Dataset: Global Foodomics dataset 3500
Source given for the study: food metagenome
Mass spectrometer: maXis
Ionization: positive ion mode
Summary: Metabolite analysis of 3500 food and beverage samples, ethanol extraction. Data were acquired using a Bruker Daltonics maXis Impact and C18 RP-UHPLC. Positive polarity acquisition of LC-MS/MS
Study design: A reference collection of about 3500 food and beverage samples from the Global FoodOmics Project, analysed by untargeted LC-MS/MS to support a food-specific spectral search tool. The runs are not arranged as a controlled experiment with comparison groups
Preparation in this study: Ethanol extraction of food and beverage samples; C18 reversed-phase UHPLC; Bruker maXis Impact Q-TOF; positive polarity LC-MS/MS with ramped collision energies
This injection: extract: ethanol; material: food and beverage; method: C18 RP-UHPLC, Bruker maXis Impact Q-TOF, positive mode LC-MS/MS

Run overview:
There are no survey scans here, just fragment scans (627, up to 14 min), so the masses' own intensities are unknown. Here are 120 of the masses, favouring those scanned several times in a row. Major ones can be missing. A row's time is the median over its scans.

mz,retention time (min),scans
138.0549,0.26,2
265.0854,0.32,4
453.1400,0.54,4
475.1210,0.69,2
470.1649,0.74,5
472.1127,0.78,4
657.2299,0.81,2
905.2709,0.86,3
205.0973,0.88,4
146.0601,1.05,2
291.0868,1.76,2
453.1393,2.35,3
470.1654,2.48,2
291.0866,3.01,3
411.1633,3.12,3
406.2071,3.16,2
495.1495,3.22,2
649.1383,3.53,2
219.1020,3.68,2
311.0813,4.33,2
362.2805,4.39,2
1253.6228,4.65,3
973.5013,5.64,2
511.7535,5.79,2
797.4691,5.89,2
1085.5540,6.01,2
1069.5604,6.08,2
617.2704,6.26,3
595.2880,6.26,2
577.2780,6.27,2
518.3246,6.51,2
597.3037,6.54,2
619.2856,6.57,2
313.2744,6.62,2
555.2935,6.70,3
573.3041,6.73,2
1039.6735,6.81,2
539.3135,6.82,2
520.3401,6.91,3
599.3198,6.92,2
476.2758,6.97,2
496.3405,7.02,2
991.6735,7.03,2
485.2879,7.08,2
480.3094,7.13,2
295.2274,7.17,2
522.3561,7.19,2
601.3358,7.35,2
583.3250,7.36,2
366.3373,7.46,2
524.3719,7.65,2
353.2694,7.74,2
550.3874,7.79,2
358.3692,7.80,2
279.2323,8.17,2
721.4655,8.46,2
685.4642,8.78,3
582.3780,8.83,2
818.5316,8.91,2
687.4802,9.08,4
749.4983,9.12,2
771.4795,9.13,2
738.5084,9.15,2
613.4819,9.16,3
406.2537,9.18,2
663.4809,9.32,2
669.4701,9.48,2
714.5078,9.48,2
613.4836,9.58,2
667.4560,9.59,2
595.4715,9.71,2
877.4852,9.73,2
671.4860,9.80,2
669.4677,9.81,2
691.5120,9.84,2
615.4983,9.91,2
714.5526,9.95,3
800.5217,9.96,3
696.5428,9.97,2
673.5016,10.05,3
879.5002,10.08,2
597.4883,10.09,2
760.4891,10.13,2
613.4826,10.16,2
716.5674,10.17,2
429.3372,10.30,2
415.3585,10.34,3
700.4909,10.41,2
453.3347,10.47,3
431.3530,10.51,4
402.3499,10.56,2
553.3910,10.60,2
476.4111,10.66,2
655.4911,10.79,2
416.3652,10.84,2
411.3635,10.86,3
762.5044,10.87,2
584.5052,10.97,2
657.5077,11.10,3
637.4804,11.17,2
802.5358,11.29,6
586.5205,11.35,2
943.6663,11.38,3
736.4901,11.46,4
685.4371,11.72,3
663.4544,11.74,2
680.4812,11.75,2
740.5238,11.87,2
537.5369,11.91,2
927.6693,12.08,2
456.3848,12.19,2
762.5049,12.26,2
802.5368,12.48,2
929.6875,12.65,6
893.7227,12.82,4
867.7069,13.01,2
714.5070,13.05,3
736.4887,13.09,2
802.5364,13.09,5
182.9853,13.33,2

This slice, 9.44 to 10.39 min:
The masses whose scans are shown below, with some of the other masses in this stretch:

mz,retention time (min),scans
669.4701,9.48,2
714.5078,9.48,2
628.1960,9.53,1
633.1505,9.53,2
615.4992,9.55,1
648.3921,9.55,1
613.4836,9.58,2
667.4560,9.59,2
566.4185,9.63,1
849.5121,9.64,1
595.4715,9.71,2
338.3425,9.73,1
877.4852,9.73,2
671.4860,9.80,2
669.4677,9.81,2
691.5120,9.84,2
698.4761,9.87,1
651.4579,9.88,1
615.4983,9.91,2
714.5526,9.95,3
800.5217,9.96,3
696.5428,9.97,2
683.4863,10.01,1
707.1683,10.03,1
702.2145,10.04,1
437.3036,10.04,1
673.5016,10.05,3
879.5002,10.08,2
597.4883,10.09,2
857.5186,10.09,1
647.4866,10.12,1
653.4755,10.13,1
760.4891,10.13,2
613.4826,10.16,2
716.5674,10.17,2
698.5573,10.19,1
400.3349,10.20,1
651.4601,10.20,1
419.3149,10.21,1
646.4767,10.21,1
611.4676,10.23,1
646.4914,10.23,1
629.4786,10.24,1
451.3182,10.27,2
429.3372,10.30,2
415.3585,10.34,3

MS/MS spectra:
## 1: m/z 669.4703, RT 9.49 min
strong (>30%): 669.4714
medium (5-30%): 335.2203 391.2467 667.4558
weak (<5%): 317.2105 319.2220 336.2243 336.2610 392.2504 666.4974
Best ion formula, uncertain: C39H66NaO7+.
Assigned peaks:
  m/z 317.2105 C20H29O3+
  m/z 335.2203 C18H32NaO4+
  m/z 669.4714 precursor

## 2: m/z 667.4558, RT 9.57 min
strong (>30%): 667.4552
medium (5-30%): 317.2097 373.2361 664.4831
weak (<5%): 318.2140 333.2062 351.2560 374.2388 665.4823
Best ion formula, uncertain: C39H64NaO7+. (p = 0.70).
Assigned peaks:
  m/z 317.2097 C18H30NaO3+
  m/z 333.2062 C20H29O4+
  m/z 373.2361 C21H34NaO4+
  m/z 667.4552 precursor
Candidates for C39H64O7 [M+Na]+, with the chance of each:
  DG(9D3/9D3/0:0), CCCc1oc(CCCCCCCCC(=O)OCC(CO)OC(=O)CCCCCCCCc2oc(CCC)c(C)c2C)c(C)c1C 29%
  CCCc1oc(CCCCCCCCC(=O)OCC(O)COC(=O)CCCCCCCCc2oc(CCC)c(C)c2C)c(C)c1C (in silico) 6%
  CCCCCCc1ccc(CCCCCCCC(=O)OCC(O)COC(=O)CCCCCCCc2ccc(CCCCCC)o2)o1 4%
  other 61%

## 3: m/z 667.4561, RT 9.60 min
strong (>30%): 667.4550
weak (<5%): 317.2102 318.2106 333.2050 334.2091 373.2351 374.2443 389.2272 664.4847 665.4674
Best ion formula, uncertain: C39H64NaO7+. (p = 0.70).
Assigned peaks:
  m/z 317.2102 C20H29O3+
  m/z 333.2050 C20H29O4+
  m/z 373.2351 C21H34NaO4+
  m/z 374.2443 C23H34O4+•
  m/z 667.4550 precursor
Candidates for C39H64O7 [M+Na]+, with the chance of each:
  DG(9D3/9D3/0:0), CCCc1oc(CCCCCCCCC(=O)OCC(CO)OC(=O)CCCCCCCCc2oc(CCC)c(C)c2C)c(C)c1C 28%
  CCCc1oc(CCCCCCCCC(=O)OCC(O)COC(=O)CCCCCCCCc2oc(CCC)c(C)c2C)c(C)c1C (in silico) 6%
  CCCCCCc1ccc(CCCCCCCC(=O)OCC(O)COC(=O)CCCCCCCc2ccc(CCCCCC)o2)o1 4%
  other 62%

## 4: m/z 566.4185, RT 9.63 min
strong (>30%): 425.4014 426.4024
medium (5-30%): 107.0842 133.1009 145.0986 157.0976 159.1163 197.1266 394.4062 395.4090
Level 3: LPE 24:0 | C29H60NO7P | [M+H]+. The spectrum gives chain length, not branching or attachment site.
Assigned peaks:
  m/z 133.1009 C10H13+
  m/z 159.1163 C12H15+

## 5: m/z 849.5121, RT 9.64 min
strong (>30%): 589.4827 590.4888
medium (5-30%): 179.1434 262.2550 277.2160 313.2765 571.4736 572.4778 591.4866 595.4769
Likely formula C43H77O14P ([M+H]+, ion C43H78O14P+). (p = 0.91). Class: Glycerophospholipids.
Assigned peaks:
  m/z 179.1434 C12H19O+
  m/z 277.2160 C18H29O2+
  m/z 571.4736 C37H63O4+
  m/z 589.4827 C37H65O5+
  m/z 595.4769 C32H67O9+

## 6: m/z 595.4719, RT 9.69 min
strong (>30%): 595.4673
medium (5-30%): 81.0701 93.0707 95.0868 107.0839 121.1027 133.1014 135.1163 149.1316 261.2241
Low-mass fragments fit 135.1163 C10H15+, 133.1014 C10H13+, 81.0701 C6H9+.

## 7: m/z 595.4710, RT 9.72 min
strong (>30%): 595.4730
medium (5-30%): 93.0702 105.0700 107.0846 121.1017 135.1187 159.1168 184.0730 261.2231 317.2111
Low-mass fragments fit 159.1168 C12H15+, 121.1017 C9H13+, 105.0700 C8H9+, 93.0702 C7H9+.

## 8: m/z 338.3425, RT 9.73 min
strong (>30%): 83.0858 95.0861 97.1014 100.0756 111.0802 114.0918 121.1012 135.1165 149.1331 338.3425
Likely formula C22H43NO ([M+H]+, ion C22H44NO+). (p = 0.96). Class: Fatty Acyls.
Assigned peaks:
  m/z 83.0858 C6H11+
  m/z 95.0861 C7H11+
  m/z 97.1014 C7H13+
  m/z 100.0756 C5H10NO+
  m/z 111.0802 C7H11O+
  m/z 114.0918 C6H12NO+
  m/z 121.1012 C9H13+
  m/z 135.1165 C10H15+
  m/z 149.1331 C11H17+
  m/z 338.3425 precursor

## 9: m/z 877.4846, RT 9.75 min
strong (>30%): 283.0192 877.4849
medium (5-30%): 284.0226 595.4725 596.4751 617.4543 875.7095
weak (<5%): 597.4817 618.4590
Likely formula C45H75O13P ([M+Na]+, ion C45H75NaO13P+). (p = 0.98). Class: Glycerophospholipids.
Assigned peaks:
  m/z 283.0192 C6H13NaO9P+
  m/z 595.4725 C39H63O4+
  m/z 877.4849 precursor

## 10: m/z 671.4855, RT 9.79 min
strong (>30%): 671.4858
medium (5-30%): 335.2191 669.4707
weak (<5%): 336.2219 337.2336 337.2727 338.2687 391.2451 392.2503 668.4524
Best ion formula, uncertain: C39H68NaO7+.
Assigned peaks:
  m/z 335.2191 C18H32NaO4+
  m/z 391.2451 C21H36NaO5+
  m/z 671.4858 precursor

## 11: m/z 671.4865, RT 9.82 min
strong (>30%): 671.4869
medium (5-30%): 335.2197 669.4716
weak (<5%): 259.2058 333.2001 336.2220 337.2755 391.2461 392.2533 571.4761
Best ion formula, uncertain: C39H68NaO7+.

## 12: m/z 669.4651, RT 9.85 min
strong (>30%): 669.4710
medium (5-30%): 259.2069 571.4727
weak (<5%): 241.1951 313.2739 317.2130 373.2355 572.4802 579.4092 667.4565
Not annotated.

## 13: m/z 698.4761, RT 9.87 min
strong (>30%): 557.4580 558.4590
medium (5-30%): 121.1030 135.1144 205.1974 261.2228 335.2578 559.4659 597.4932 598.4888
Fragments are those of a phosphatidylethanolamine. Mass fits PE 33:4, C38H68NO8P, as [M+H]+.
Assigned peaks:
  m/z 335.2578 C21H35O3+
  m/z 557.4580 C36H61O4+ loss of C2H8NO4P

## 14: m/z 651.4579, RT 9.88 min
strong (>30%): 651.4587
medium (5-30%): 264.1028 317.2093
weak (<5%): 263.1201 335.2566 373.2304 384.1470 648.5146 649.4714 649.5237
Best ion formula, uncertain: C39H64NaO6+. A better scan would help confirm this.

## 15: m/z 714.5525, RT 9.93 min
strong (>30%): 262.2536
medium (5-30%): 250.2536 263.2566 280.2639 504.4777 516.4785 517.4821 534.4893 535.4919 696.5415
Tentatively the lipid HexCer 34:2;O3 (C40H75NO9, [M+H]+). (p = 0.53).
Assigned peaks:
  m/z 250.2536 C17H32N+
  m/z 262.2536 C18H32N+
  m/z 280.2639 C18H34NO+
  m/z 504.4777 C33H62NO2+
  m/z 516.4785 C34H62NO2+ loss of C6H14O7
  m/z 534.4893 C34H64NO3+ loss of C6H12O6
  m/z 696.5415 C40H74NO8+ loss of H2O

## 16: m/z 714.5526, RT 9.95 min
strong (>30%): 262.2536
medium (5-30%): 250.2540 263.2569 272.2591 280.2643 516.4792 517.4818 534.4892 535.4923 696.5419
Tentatively the lipid HexCer 34:2;O3 (C40H75NO9, [M+H]+). (p = 0.53).
Assigned peaks:
  m/z 262.2536 C18H32N+
  m/z 272.2591 C16H34NO2+
  m/z 280.2643 C18H34NO+
  m/z 516.4792 C34H62NO2+ loss of C6H14O7
  m/z 534.4892 C34H64NO3+ loss of C6H12O6
  m/z 696.5419 C40H74NO8+ loss of H2O

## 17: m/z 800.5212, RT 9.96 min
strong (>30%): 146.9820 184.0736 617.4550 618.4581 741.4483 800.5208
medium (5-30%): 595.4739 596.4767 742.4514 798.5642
Ion formula C44H76NNaO8P+; adduct and structure open. (p = 0.98). Class: Glycerophospholipids.
Assigned peaks:
  m/z 146.9820 C2H5NaO4P+
  m/z 595.4739 C39H63O4+
  m/z 741.4483 C41H67NaO8P+ loss of C3H9N
  m/z 800.5208 precursor

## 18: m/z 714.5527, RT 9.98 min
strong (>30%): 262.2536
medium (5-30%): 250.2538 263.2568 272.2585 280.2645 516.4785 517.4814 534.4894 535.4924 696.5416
Tentatively the lipid HexCer 34:2;O3 (C40H75NO9, [M+H]+). (p = 0.53).
Assigned peaks:
  m/z 250.2538 C17H32N+
  m/z 262.2536 C18H32N+
  m/z 272.2585 C16H34NO2+
  m/z 280.2645 C18H34NO+
  m/z 516.4785 C34H62NO2+ loss of C6H14O7
  m/z 534.4894 C34H64NO3+ loss of C6H12O6
  m/z 696.5416 C40H74NO8+ loss of H2O

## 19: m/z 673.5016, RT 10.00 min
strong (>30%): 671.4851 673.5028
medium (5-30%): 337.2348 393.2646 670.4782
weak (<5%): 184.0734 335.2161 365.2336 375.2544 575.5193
Best ion formula, uncertain: C39H70NaO7+.

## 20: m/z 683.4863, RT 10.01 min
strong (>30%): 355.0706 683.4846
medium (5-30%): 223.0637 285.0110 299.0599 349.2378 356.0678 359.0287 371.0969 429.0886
Reads as siloxane background ion. (p = 0.95)

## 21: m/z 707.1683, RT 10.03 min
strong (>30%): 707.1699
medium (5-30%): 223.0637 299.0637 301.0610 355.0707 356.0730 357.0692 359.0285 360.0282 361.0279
Reads as siloxane background ion. A better scan would help confirm this. (p = 0.93)

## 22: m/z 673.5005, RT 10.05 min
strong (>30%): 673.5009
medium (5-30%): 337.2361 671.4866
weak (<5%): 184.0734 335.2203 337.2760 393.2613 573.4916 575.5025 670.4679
Best ion formula, uncertain: C39H70NaO7+.

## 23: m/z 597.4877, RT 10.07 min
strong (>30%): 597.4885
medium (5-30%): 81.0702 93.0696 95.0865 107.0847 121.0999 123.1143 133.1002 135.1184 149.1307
Low-mass fragments fit 93.0696 C7H9+, 81.0702 C6H9+.

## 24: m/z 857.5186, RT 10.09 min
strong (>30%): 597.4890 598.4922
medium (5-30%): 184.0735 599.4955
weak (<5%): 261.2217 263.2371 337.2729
Likely formula C45H77O13P ([M+H]+, ion C45H78O13P+). (p = 0.99). Class: Glycerophospholipids.
Assigned peaks:
  m/z 263.2371 C18H31O+
  m/z 597.4890 C39H65O4+

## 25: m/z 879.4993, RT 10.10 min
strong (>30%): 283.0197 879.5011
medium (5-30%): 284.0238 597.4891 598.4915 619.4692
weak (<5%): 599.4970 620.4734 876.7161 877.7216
Appears at about the same time as scan 24, and the two masses fit one molecule, C45H77O13P, as [M+H]+ there and [M+Na]+ here. [M+Na]+ of PI 36:5, C45H77O13P. (p = 0.95).
Assigned peaks:
  m/z 283.0197 C6H13NaO9P+
  m/z 597.4891 C39H65O4+
  m/z 879.5011 precursor

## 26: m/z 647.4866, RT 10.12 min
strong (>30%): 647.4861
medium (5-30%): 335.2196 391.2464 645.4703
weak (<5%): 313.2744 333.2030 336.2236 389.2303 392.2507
Likely formula C37H68O7 ([M+Na]+, ion C37H68NaO7+). (p = 0.73).
Assigned peaks:
  m/z 313.2744 C19H37O3+
  m/z 333.2030 C18H30NaO4+
  m/z 335.2196 C18H32NaO4+
  m/z 389.2303 C21H34NaO5+
  m/z 391.2464 C21H36NaO5+
  m/z 647.4861 precursor

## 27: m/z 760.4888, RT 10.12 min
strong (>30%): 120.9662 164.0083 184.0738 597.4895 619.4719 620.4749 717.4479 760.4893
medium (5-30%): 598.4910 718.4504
Ion formula C41H72NNaO8P+; adduct and structure open. (p = 0.98). Class: Glycerophospholipids.
Assigned peaks:
  m/z 164.0083 C2H8NNaO4P+
  m/z 597.4895 C39H65O4+ loss of C2H7NNaO4P
  m/z 717.4479 C39H67NaO8P+ loss of C2H5N
  m/z 760.4893 precursor

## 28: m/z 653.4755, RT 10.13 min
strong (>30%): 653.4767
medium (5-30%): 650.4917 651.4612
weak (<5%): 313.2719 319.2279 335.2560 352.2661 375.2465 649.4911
Best ion formula, uncertain: C39H66NaO6+. This ion alone may not settle the call.

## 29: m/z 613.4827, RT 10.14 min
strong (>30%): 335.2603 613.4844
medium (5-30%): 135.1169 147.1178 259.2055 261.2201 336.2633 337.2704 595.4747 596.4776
Ion formula C39H65O5+; adduct and structure open. A better scan would help confirm this.

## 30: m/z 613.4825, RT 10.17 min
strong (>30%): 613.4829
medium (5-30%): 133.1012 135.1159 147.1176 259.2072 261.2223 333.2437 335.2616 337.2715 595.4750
Ion formula C39H65O5+; adduct and structure open. A better scan would help confirm this.

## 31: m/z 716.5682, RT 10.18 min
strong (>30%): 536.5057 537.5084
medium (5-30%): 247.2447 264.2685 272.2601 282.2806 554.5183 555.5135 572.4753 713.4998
Ion formula C40H78NO9+; adduct and structure open. A better scan would help confirm this.

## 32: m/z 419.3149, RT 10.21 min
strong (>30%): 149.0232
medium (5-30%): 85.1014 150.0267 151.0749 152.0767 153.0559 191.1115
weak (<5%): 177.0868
Likely formula C26H42O4 ([M+H]+, ion C26H43O4+). A better scan would help confirm this. (p = 0.81).
Assigned peaks:
  m/z 85.1014 C6H13+
  m/z 149.0232 C8H5O3+
  m/z 151.0749 C9H11O2+

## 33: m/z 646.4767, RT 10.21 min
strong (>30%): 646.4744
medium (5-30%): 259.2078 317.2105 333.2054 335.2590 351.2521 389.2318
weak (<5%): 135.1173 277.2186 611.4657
Low-mass fragments fit 135.1173 C10H15+.

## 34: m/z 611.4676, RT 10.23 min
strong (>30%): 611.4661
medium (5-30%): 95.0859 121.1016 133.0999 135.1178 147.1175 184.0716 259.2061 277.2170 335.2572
Low-mass fragments fit 147.1175 C11H15+, 121.1016 C9H13+, 95.0859 C7H11+.

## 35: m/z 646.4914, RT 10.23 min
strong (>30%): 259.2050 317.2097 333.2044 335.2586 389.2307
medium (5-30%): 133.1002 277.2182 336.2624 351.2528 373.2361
No confident match or formula.

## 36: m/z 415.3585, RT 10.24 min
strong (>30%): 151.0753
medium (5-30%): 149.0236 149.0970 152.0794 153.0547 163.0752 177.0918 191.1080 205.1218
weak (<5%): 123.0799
Tentative formulas, best first: C28H47O2+ 0.61. Under C28H47O2+: fragment formulas: 205.1218 C13H17O2+, 177.0918 C11H13O2+, 163.0752 C10H11O2+, 151.0753 C9H11O2+, 149.0970 C10H13O+.

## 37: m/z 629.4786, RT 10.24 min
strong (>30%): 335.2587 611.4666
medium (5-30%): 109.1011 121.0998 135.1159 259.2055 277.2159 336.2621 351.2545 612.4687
Best ion formula, uncertain: C39H65O6+. This ion alone may not settle the call. (p = 0.85).
Assigned peaks:
  m/z 109.1011 C8H13+
  m/z 135.1159 C10H15+
  m/z 259.2055 C18H27O+
  m/z 277.2159 C18H29O2+
  m/z 335.2587 C21H35O3+
  m/z 611.4666 C39H63O5+ loss of H2O

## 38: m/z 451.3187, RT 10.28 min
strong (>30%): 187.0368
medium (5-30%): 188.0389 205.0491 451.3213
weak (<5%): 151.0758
Best ion formula, uncertain: C28H44NaO3+. This ion alone may not settle the call. (p = 0.87).
Assigned peaks:
  m/z 151.0758 C9H11O2+
  m/z 187.0368 C9H8NaO3+
  m/z 451.3213 precursor

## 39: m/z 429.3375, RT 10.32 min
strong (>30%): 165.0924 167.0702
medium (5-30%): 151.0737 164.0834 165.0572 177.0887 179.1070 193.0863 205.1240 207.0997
Ion formula C28H45O3+; adduct and structure open. A better scan would help confirm this.

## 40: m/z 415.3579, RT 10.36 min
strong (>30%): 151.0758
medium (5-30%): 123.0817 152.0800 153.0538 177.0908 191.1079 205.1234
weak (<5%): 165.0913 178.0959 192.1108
Tentative formulas, best first: C28H47O2+ 0.65. Under C28H47O2+: fragment formulas: 205.1234 C13H17O2+, 177.0908 C11H13O2+, 151.0758 C9H11O2+.

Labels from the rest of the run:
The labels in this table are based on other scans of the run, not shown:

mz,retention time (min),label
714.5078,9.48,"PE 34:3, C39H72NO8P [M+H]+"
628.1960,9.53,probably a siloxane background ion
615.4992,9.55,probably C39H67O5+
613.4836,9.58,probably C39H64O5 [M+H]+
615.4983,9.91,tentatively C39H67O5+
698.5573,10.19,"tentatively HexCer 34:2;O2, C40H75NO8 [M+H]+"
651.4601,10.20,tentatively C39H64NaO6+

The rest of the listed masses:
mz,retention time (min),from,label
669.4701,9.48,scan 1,tentatively C39H66NaO7+
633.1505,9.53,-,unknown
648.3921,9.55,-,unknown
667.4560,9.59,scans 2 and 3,tentatively C39H64NaO7+
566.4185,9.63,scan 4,"LPE 24:0, C29H60NO7P [M+H]+"
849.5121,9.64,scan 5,probably C43H77O14P [M+H]+
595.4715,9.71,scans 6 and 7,unknown
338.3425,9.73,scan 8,probably C22H43NO [M+H]+
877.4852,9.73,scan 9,probably C45H75O13P [M+Na]+
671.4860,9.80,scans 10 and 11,tentatively C39H68NaO7+
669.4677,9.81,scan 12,unknown
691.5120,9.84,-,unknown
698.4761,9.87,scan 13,"PE 33:4, C38H68NO8P [M+H]+"
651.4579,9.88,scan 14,tentatively C39H64NaO6+
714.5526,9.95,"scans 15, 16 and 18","tentatively HexCer 34:2;O3, C40H75NO9 [M+H]+"
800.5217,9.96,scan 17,C44H76NNaO8P+
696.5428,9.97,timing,probably [M+H-H2O]+ of the molecule that gives 714.5526 (tentatively HexCer 34:2;O3)
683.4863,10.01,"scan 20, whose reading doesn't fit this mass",unknown
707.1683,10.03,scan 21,probably a siloxane background ion
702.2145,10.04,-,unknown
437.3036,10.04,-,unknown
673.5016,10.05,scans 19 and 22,tentatively C39H70NaO7+
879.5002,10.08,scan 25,"PI 36:5, C45H77O13P [M+Na]+"
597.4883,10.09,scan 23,unknown
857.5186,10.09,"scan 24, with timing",probably [M+H]+ of the molecule that gives 879.5002 (PI 36:5)
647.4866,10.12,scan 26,probably C37H68O7 [M+Na]+
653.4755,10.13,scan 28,tentatively C39H66NaO6+
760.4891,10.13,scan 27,C41H72NNaO8P+
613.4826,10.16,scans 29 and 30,probably C39H65O5+
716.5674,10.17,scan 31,probably C40H78NO9+
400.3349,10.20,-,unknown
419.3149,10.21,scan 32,probably C26H42O4 [M+H]+
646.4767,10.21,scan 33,unknown
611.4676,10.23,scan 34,unknown
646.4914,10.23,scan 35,unknown
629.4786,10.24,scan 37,tentatively C39H65O6+
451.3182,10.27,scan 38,tentatively C28H44NaO3+
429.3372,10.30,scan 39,probably C28H45O3+
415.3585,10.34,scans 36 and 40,unknown

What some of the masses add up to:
- At 9.95 min, 2 masses probably come from one molecule, tentatively HexCer 34:2;O3 (C40H75NO9): 714.5526 [M+H]+ and 696.5428 [M+H-H2O]+.
- At 10.08 min, 2 masses probably come from one molecule, PI 36:5 (C45H77O13P): 879.5002 [M+Na]+ and 857.5186 [M+H]+.